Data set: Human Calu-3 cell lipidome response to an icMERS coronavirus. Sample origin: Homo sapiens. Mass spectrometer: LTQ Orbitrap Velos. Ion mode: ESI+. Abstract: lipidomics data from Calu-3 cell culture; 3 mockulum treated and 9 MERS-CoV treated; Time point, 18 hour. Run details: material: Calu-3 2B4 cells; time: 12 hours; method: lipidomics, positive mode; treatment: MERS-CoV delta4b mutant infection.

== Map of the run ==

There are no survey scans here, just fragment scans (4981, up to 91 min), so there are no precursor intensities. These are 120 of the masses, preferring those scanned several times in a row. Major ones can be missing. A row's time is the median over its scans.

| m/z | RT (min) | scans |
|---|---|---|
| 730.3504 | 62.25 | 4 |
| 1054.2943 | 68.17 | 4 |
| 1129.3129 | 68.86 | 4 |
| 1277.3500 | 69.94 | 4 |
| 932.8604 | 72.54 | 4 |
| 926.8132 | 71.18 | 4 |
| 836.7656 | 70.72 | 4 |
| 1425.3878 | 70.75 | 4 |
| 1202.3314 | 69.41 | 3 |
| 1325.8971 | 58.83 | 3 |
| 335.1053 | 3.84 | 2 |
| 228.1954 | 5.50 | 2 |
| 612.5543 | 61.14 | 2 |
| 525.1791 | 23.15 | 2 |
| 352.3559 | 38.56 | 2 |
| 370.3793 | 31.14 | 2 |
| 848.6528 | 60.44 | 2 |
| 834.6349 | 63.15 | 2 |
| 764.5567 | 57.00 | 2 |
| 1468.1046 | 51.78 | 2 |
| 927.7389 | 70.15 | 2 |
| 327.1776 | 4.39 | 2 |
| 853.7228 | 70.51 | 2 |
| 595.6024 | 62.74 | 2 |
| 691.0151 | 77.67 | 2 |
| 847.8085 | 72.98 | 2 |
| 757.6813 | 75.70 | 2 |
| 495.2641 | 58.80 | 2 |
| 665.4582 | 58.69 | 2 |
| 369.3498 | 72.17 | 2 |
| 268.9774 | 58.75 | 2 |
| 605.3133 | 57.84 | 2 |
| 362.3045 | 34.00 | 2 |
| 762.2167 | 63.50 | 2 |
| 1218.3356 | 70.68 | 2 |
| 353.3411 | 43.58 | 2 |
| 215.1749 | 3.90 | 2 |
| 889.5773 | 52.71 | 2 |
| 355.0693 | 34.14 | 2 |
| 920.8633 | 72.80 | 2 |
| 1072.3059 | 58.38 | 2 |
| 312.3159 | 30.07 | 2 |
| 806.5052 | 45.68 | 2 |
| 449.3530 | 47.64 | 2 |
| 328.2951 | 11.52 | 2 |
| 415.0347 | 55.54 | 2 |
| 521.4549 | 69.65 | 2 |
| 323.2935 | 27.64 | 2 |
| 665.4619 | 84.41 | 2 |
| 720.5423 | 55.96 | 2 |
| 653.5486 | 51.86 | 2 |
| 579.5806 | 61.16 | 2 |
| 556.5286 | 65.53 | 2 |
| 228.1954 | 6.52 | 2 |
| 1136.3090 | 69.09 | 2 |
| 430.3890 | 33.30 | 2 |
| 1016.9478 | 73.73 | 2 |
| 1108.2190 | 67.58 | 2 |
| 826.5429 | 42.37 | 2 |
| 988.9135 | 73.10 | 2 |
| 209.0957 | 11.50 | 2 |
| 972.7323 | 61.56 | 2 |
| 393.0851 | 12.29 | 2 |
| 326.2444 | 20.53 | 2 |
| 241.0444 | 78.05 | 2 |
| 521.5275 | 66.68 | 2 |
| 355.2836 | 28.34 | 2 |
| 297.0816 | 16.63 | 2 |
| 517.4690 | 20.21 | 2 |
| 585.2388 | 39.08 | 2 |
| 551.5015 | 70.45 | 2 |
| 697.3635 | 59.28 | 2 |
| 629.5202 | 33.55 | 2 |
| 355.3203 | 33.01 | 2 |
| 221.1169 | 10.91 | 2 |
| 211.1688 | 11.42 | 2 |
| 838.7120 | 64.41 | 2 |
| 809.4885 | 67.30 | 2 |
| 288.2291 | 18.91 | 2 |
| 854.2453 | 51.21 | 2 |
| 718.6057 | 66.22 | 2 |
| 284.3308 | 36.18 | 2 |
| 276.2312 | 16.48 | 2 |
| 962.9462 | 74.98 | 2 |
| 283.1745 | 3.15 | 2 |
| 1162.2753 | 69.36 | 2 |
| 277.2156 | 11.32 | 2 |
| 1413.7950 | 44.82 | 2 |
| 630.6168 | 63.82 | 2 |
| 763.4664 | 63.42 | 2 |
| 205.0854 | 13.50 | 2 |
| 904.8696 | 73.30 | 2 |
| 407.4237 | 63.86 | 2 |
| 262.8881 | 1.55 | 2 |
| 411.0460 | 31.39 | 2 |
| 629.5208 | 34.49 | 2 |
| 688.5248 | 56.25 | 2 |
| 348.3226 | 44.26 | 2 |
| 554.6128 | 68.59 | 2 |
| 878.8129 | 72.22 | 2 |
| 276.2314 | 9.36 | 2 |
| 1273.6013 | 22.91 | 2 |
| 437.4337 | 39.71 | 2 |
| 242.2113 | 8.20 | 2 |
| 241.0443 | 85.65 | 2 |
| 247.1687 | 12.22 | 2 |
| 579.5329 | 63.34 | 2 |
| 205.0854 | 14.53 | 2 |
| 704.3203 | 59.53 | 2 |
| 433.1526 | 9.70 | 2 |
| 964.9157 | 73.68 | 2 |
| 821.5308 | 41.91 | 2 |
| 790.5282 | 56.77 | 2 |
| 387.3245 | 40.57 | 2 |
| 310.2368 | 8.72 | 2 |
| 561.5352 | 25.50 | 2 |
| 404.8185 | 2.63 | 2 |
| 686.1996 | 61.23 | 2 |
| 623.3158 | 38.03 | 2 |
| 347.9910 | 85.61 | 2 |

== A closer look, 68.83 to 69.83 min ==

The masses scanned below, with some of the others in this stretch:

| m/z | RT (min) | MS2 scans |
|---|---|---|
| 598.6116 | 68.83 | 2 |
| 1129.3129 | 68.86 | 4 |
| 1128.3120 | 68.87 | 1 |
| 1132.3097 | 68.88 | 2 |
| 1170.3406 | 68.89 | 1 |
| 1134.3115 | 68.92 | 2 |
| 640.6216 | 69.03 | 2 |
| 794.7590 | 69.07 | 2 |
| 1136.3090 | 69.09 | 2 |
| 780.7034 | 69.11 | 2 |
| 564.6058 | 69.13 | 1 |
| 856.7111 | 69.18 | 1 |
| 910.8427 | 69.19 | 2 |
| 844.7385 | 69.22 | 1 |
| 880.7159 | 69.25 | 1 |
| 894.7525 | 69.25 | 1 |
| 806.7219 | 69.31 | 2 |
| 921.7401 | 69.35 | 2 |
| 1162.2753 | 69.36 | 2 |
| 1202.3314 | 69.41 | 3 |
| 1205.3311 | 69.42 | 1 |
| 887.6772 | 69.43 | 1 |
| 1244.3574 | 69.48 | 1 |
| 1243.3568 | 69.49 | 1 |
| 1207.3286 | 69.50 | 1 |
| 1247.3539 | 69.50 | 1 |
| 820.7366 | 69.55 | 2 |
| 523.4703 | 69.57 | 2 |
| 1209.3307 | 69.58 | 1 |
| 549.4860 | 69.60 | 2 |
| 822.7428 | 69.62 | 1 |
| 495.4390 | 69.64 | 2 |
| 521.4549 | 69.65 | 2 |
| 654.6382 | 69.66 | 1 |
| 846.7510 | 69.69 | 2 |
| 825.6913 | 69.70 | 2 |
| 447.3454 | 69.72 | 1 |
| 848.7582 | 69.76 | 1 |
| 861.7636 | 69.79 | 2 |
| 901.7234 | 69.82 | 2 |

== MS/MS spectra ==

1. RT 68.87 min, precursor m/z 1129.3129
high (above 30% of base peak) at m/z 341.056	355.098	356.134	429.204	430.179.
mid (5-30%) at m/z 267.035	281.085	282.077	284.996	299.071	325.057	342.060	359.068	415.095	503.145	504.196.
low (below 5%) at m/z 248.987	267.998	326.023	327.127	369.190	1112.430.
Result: Likely siloxane background ion. This scan alone may not settle the call. Confidence 0.93.

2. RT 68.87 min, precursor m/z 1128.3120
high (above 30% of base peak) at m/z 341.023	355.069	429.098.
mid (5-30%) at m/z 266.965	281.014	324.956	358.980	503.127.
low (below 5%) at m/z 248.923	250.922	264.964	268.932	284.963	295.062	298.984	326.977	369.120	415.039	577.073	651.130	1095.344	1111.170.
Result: Likely siloxane background ion. This scan alone may not settle the call. Confidence 0.93.

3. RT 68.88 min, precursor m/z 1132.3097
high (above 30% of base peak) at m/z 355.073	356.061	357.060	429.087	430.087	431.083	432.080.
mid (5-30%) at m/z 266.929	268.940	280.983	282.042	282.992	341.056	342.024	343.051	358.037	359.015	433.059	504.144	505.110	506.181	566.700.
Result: Likely siloxane background ion. This scan alone may not settle the call. Confidence 0.93.

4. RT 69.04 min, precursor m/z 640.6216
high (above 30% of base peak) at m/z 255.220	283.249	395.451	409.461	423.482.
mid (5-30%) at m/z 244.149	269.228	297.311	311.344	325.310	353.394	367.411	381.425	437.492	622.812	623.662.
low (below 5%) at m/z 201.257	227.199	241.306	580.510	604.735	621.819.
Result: Best ion formula, uncertain: C40H82NO4+.

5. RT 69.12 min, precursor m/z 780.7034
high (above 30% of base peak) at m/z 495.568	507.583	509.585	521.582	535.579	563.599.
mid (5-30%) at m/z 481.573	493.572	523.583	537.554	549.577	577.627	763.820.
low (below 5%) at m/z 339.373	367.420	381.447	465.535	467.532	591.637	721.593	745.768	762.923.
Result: Ion formula C48H94NO6+; adduct and structure open. This scan alone may not settle the call.

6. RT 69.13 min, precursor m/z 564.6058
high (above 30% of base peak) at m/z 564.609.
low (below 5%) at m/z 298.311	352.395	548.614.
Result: Ion formula C38H78NO+; adduct and structure open. Confidence 0.98.
Peak assignments:
  298.311 C19H40NO+
  352.395 C24H50N+
  564.609 precursor

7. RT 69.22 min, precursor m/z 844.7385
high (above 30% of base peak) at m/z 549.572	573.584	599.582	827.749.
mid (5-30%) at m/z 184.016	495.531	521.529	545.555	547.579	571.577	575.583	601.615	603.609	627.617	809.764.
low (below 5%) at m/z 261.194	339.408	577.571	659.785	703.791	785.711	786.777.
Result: Best ion formula, uncertain: C53H98NO6+. This scan alone may not settle the call.

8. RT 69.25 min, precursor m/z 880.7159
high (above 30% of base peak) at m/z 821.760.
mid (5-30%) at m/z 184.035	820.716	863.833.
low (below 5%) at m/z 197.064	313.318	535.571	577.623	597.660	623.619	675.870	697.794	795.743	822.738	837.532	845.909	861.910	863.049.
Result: Best ion formula, uncertain: C52H99NO7P+. This scan alone may not settle the call. Some main peaks are unassigned, so the spectrum may be mixed.

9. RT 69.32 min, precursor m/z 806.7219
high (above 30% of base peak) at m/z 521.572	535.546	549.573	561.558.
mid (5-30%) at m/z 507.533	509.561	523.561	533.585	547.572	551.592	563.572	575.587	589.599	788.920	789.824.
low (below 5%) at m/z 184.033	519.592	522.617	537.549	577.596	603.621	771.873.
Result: Best ion formula, uncertain: C50H96NO6+.

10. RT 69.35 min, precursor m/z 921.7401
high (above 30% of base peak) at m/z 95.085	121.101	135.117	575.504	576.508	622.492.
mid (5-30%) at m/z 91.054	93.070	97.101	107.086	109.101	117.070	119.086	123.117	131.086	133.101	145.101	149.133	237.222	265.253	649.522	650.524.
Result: By mass alone: 149.133 C11H17+, 145.101 C11H13+, 135.117 C10H15+, 133.101 C10H13+, 131.086 C10H11+, 123.117 C9H15+, 121.101 C9H13+, 119.086 C9H11+, 117.070 C9H9+, 109.101 C8H13+, 107.086 C8H11+, 97.101 C7H13+, 95.085 C7H11+, 93.070 C7H9+, 91.054 C7H7+. Often a marker: 91.054 (benzyl or tropylium); isomers are possible.

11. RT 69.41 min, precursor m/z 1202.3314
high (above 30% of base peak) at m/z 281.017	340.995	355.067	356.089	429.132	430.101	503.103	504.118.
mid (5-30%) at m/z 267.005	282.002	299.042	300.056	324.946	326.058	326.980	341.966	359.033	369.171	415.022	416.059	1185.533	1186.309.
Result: Likely siloxane background ion. This scan alone may not settle the call. Confidence 0.93.

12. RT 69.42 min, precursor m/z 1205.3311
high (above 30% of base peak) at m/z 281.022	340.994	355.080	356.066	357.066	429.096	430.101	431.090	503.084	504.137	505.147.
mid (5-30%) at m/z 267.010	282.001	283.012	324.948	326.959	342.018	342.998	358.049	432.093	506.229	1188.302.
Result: Likely siloxane background ion. This scan alone may not settle the call. Confidence 0.93.

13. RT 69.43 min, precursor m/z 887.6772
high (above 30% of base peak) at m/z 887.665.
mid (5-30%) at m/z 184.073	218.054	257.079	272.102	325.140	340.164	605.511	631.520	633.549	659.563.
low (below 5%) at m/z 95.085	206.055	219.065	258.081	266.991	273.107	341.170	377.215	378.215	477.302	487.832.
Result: By mass alone: 95.085 C7H11+.

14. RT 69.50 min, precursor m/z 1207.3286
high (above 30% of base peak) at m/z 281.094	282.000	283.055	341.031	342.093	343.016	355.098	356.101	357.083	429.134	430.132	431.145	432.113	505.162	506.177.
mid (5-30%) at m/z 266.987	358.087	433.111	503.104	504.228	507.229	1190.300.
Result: Likely siloxane background ion. This scan alone may not settle the call. Confidence 0.93.

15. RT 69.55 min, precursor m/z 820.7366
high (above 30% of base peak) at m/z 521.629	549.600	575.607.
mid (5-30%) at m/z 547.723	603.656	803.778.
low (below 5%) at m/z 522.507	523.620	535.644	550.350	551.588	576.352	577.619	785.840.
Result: Best ion formula, uncertain: C51H98NO6+. This scan alone may not settle the call.

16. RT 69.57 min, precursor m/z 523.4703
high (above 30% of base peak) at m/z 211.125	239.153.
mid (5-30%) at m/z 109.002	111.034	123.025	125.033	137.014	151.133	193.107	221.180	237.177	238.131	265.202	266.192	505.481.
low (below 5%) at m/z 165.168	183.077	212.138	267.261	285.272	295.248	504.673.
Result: Ion formula C33H63O4+; adduct and structure open. This scan alone may not settle the call.

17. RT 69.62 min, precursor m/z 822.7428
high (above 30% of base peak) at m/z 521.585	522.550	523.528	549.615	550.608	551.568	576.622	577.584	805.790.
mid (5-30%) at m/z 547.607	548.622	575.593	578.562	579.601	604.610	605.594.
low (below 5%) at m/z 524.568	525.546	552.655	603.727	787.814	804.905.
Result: Best ion formula, uncertain: C51H98NO6+. What was isolated is the M+2 isotope of that ion.

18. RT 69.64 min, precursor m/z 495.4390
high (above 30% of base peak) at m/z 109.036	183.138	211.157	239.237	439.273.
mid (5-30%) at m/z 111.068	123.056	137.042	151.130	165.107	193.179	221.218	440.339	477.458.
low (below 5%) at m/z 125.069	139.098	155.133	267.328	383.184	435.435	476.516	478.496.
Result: Ion formula C31H59O4+; adduct and structure open. This scan alone may not settle the call. Some main peaks are unassigned, so the spectrum may be mixed.

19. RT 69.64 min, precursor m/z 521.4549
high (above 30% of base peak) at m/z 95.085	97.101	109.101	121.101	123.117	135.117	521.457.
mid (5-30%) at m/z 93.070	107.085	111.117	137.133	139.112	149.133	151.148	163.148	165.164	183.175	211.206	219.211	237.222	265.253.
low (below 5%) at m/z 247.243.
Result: Ion formula C33H61O4+; adduct and structure open. Confidence 1.00. Likely class: Glycerolipids.
Peak assignments:
  93.070 C7H9+
  95.085 C7H11+
  97.101 C7H13+
  107.085 C8H11+
  109.101 C8H13+
  111.117 C8H15+
  121.101 C9H13+
  123.117 C9H15+
  135.117 C10H15+
  137.133 C10H17+
  139.112 C9H15O+
  149.133 C11H17+
  151.148 C11H19+
  163.148 C12H19+
  165.164 C12H21+
  183.175 C12H23O+
  211.206 C14H27O+
  219.211 C16H27+
  237.222 C16H29O+
  247.243 C18H31+
  265.253 C18H33O+
  521.457 precursor

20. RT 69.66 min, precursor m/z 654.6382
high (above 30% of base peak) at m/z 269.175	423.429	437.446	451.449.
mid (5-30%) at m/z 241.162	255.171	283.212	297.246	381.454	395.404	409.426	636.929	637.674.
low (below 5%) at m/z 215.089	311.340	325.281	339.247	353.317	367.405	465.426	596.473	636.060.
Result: Best ion formula, uncertain: C41H84NO4+.

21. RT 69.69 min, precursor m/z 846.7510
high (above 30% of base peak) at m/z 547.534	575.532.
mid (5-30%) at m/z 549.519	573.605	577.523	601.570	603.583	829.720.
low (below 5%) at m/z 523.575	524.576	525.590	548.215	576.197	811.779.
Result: Ion formula C53H100NO6+; adduct and structure open. This scan alone may not settle the call.

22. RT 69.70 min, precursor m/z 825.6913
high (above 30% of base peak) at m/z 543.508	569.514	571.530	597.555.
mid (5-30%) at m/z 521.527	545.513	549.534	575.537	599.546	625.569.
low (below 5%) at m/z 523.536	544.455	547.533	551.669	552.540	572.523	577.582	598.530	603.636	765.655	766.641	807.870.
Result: Ion formula C51H94NaO6+; adduct and structure open. This scan alone may not settle the call.

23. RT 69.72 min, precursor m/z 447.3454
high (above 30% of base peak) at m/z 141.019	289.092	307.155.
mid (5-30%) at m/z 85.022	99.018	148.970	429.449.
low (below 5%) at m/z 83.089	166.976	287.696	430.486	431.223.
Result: Best ion formula, uncertain: C28H47O4+. This scan alone may not settle the call. Some main peaks are unassigned, so the spectrum may be mixed.

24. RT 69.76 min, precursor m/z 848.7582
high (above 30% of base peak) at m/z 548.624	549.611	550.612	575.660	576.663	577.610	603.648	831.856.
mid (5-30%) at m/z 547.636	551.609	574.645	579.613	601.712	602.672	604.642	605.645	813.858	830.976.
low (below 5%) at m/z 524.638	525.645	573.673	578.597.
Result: Ion formula C53H100NO6+; adduct and structure open. What was isolated is the M+2 isotope of that ion.

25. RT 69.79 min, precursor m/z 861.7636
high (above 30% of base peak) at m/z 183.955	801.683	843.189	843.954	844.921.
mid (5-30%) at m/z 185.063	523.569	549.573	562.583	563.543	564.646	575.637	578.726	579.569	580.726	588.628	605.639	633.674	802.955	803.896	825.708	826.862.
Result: Best ion formula, uncertain: C53H101N2O6+. Another ion of the same compound would help confirm this.

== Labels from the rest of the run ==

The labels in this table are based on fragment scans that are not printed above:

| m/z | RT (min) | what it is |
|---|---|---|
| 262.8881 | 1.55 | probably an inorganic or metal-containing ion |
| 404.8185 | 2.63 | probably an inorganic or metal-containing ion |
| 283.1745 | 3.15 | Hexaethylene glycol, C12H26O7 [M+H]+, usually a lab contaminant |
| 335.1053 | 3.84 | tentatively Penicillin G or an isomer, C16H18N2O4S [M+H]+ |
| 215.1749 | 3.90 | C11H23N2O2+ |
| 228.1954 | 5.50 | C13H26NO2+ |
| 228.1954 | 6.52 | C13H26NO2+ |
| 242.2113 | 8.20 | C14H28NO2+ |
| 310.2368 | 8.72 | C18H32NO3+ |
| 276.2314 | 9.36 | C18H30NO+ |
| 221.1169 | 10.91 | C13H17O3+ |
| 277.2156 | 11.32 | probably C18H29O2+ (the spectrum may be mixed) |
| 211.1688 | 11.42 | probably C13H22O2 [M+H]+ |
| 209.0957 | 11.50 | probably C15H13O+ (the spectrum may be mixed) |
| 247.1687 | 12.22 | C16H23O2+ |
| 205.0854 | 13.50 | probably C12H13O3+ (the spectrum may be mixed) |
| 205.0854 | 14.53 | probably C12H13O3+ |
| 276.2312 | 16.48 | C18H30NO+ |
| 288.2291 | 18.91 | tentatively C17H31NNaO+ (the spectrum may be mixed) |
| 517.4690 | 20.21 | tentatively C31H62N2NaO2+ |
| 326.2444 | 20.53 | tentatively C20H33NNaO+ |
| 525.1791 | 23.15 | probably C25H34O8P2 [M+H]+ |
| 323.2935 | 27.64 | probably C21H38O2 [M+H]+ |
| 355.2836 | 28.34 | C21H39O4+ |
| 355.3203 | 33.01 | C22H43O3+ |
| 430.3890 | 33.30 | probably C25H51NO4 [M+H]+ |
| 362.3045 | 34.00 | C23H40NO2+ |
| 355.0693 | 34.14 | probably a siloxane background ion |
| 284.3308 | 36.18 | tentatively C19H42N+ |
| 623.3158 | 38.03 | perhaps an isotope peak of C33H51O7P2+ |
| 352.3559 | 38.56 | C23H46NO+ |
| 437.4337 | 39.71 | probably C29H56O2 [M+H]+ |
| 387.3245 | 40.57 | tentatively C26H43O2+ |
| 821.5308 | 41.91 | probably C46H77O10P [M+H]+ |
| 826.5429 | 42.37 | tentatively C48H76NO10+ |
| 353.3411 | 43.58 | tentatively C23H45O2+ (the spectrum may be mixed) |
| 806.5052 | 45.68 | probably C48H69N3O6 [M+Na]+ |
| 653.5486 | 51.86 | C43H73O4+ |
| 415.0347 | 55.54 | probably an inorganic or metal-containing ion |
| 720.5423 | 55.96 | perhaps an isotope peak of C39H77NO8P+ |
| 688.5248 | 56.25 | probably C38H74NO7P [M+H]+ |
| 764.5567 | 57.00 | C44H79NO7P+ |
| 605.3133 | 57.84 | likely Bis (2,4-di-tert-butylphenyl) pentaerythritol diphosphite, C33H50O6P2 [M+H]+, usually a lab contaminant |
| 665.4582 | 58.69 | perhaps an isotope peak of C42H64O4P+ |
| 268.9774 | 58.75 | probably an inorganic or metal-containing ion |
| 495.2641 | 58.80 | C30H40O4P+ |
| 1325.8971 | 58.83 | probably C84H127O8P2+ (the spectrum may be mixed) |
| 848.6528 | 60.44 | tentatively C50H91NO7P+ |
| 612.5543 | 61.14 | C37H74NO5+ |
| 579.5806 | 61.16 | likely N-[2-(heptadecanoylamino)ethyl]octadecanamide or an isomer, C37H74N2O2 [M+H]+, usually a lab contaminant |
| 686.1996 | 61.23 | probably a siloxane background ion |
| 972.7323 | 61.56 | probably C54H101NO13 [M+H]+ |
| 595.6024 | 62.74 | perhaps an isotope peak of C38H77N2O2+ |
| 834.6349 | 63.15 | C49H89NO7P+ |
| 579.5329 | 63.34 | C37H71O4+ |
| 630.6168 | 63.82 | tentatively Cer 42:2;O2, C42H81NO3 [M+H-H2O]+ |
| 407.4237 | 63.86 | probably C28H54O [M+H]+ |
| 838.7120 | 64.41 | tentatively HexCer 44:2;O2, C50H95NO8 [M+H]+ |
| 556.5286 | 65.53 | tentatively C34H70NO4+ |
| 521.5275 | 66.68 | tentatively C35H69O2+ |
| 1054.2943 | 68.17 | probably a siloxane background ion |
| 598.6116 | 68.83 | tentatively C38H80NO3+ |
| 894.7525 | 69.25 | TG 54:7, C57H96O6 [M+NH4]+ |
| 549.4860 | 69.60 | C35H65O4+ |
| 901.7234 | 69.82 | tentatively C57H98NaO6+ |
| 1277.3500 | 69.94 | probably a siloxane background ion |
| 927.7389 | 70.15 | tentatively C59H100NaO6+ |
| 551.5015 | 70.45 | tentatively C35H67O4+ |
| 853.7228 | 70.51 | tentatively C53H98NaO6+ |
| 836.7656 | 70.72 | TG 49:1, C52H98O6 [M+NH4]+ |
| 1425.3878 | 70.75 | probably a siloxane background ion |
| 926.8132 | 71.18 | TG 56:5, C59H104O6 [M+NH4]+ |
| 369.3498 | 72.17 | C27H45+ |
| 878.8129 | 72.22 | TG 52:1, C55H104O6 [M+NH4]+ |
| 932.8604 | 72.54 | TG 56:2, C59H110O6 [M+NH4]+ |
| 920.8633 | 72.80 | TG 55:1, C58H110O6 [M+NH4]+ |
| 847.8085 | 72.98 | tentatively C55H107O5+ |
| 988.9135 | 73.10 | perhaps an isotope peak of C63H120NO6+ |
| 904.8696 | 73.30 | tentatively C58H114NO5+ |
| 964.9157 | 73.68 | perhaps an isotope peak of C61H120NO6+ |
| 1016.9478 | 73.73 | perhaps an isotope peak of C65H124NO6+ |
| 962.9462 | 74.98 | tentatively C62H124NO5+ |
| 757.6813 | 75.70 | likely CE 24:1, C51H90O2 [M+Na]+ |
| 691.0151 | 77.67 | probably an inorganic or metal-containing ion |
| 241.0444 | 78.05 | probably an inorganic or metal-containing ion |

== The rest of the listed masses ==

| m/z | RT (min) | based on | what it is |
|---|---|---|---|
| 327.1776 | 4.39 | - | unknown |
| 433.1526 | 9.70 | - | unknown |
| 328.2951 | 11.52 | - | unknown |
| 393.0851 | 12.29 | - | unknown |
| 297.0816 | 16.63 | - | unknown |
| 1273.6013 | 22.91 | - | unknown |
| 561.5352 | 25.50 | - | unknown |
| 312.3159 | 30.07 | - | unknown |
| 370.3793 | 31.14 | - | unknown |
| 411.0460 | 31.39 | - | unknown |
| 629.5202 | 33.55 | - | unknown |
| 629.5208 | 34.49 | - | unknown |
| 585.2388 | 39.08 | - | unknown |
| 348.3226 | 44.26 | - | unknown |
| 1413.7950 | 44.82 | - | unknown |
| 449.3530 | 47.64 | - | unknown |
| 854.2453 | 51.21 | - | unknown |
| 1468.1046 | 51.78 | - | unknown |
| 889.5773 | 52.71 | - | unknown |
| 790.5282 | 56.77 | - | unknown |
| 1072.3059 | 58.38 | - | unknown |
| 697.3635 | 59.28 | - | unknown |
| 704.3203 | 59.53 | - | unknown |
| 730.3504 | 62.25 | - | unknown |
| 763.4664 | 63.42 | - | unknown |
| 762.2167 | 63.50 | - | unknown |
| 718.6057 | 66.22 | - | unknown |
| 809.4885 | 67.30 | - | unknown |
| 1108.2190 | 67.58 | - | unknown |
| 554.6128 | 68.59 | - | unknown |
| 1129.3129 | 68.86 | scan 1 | probably a siloxane background ion |
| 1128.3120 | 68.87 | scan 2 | probably a siloxane background ion |
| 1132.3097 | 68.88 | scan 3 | probably a siloxane background ion |
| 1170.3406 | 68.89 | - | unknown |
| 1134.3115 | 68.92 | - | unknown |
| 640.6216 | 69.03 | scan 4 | tentatively C40H82NO4+ |
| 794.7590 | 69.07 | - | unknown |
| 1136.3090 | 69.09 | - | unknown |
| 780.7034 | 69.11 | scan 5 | probably C48H94NO6+ |
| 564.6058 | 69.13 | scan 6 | C38H78NO+ |
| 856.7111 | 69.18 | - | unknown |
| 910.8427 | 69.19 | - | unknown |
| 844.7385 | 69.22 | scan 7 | tentatively C53H98NO6+ |
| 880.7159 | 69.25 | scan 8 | tentatively C52H99NO7P+ (the spectrum may be mixed) |
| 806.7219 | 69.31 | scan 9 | tentatively C50H96NO6+ |
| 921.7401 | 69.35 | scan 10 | unknown |
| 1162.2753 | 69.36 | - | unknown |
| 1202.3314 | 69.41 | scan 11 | probably a siloxane background ion |
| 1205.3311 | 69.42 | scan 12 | probably a siloxane background ion |
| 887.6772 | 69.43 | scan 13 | unknown |
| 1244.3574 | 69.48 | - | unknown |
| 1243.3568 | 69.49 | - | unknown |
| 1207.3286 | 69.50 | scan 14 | probably a siloxane background ion |
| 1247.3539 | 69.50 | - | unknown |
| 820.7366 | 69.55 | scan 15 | tentatively C51H98NO6+ |
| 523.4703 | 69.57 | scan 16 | probably C33H63O4+ |
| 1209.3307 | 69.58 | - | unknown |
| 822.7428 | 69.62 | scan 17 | perhaps an isotope peak of C51H98NO6+ |
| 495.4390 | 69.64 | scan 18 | probably C31H59O4+ (the spectrum may be mixed) |
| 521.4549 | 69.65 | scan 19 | C33H61O4+ |
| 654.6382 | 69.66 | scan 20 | tentatively C41H84NO4+ |
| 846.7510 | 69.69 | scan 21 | probably C53H100NO6+ |
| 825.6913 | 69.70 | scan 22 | probably C51H94NaO6+ |
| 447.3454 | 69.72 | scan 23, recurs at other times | tentatively C28H47O4+ (the spectrum may be mixed) (perhaps background, or a peak's tail) |
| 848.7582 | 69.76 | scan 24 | perhaps an isotope peak of C53H100NO6+ |
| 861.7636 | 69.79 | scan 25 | tentatively C53H101N2O6+ |
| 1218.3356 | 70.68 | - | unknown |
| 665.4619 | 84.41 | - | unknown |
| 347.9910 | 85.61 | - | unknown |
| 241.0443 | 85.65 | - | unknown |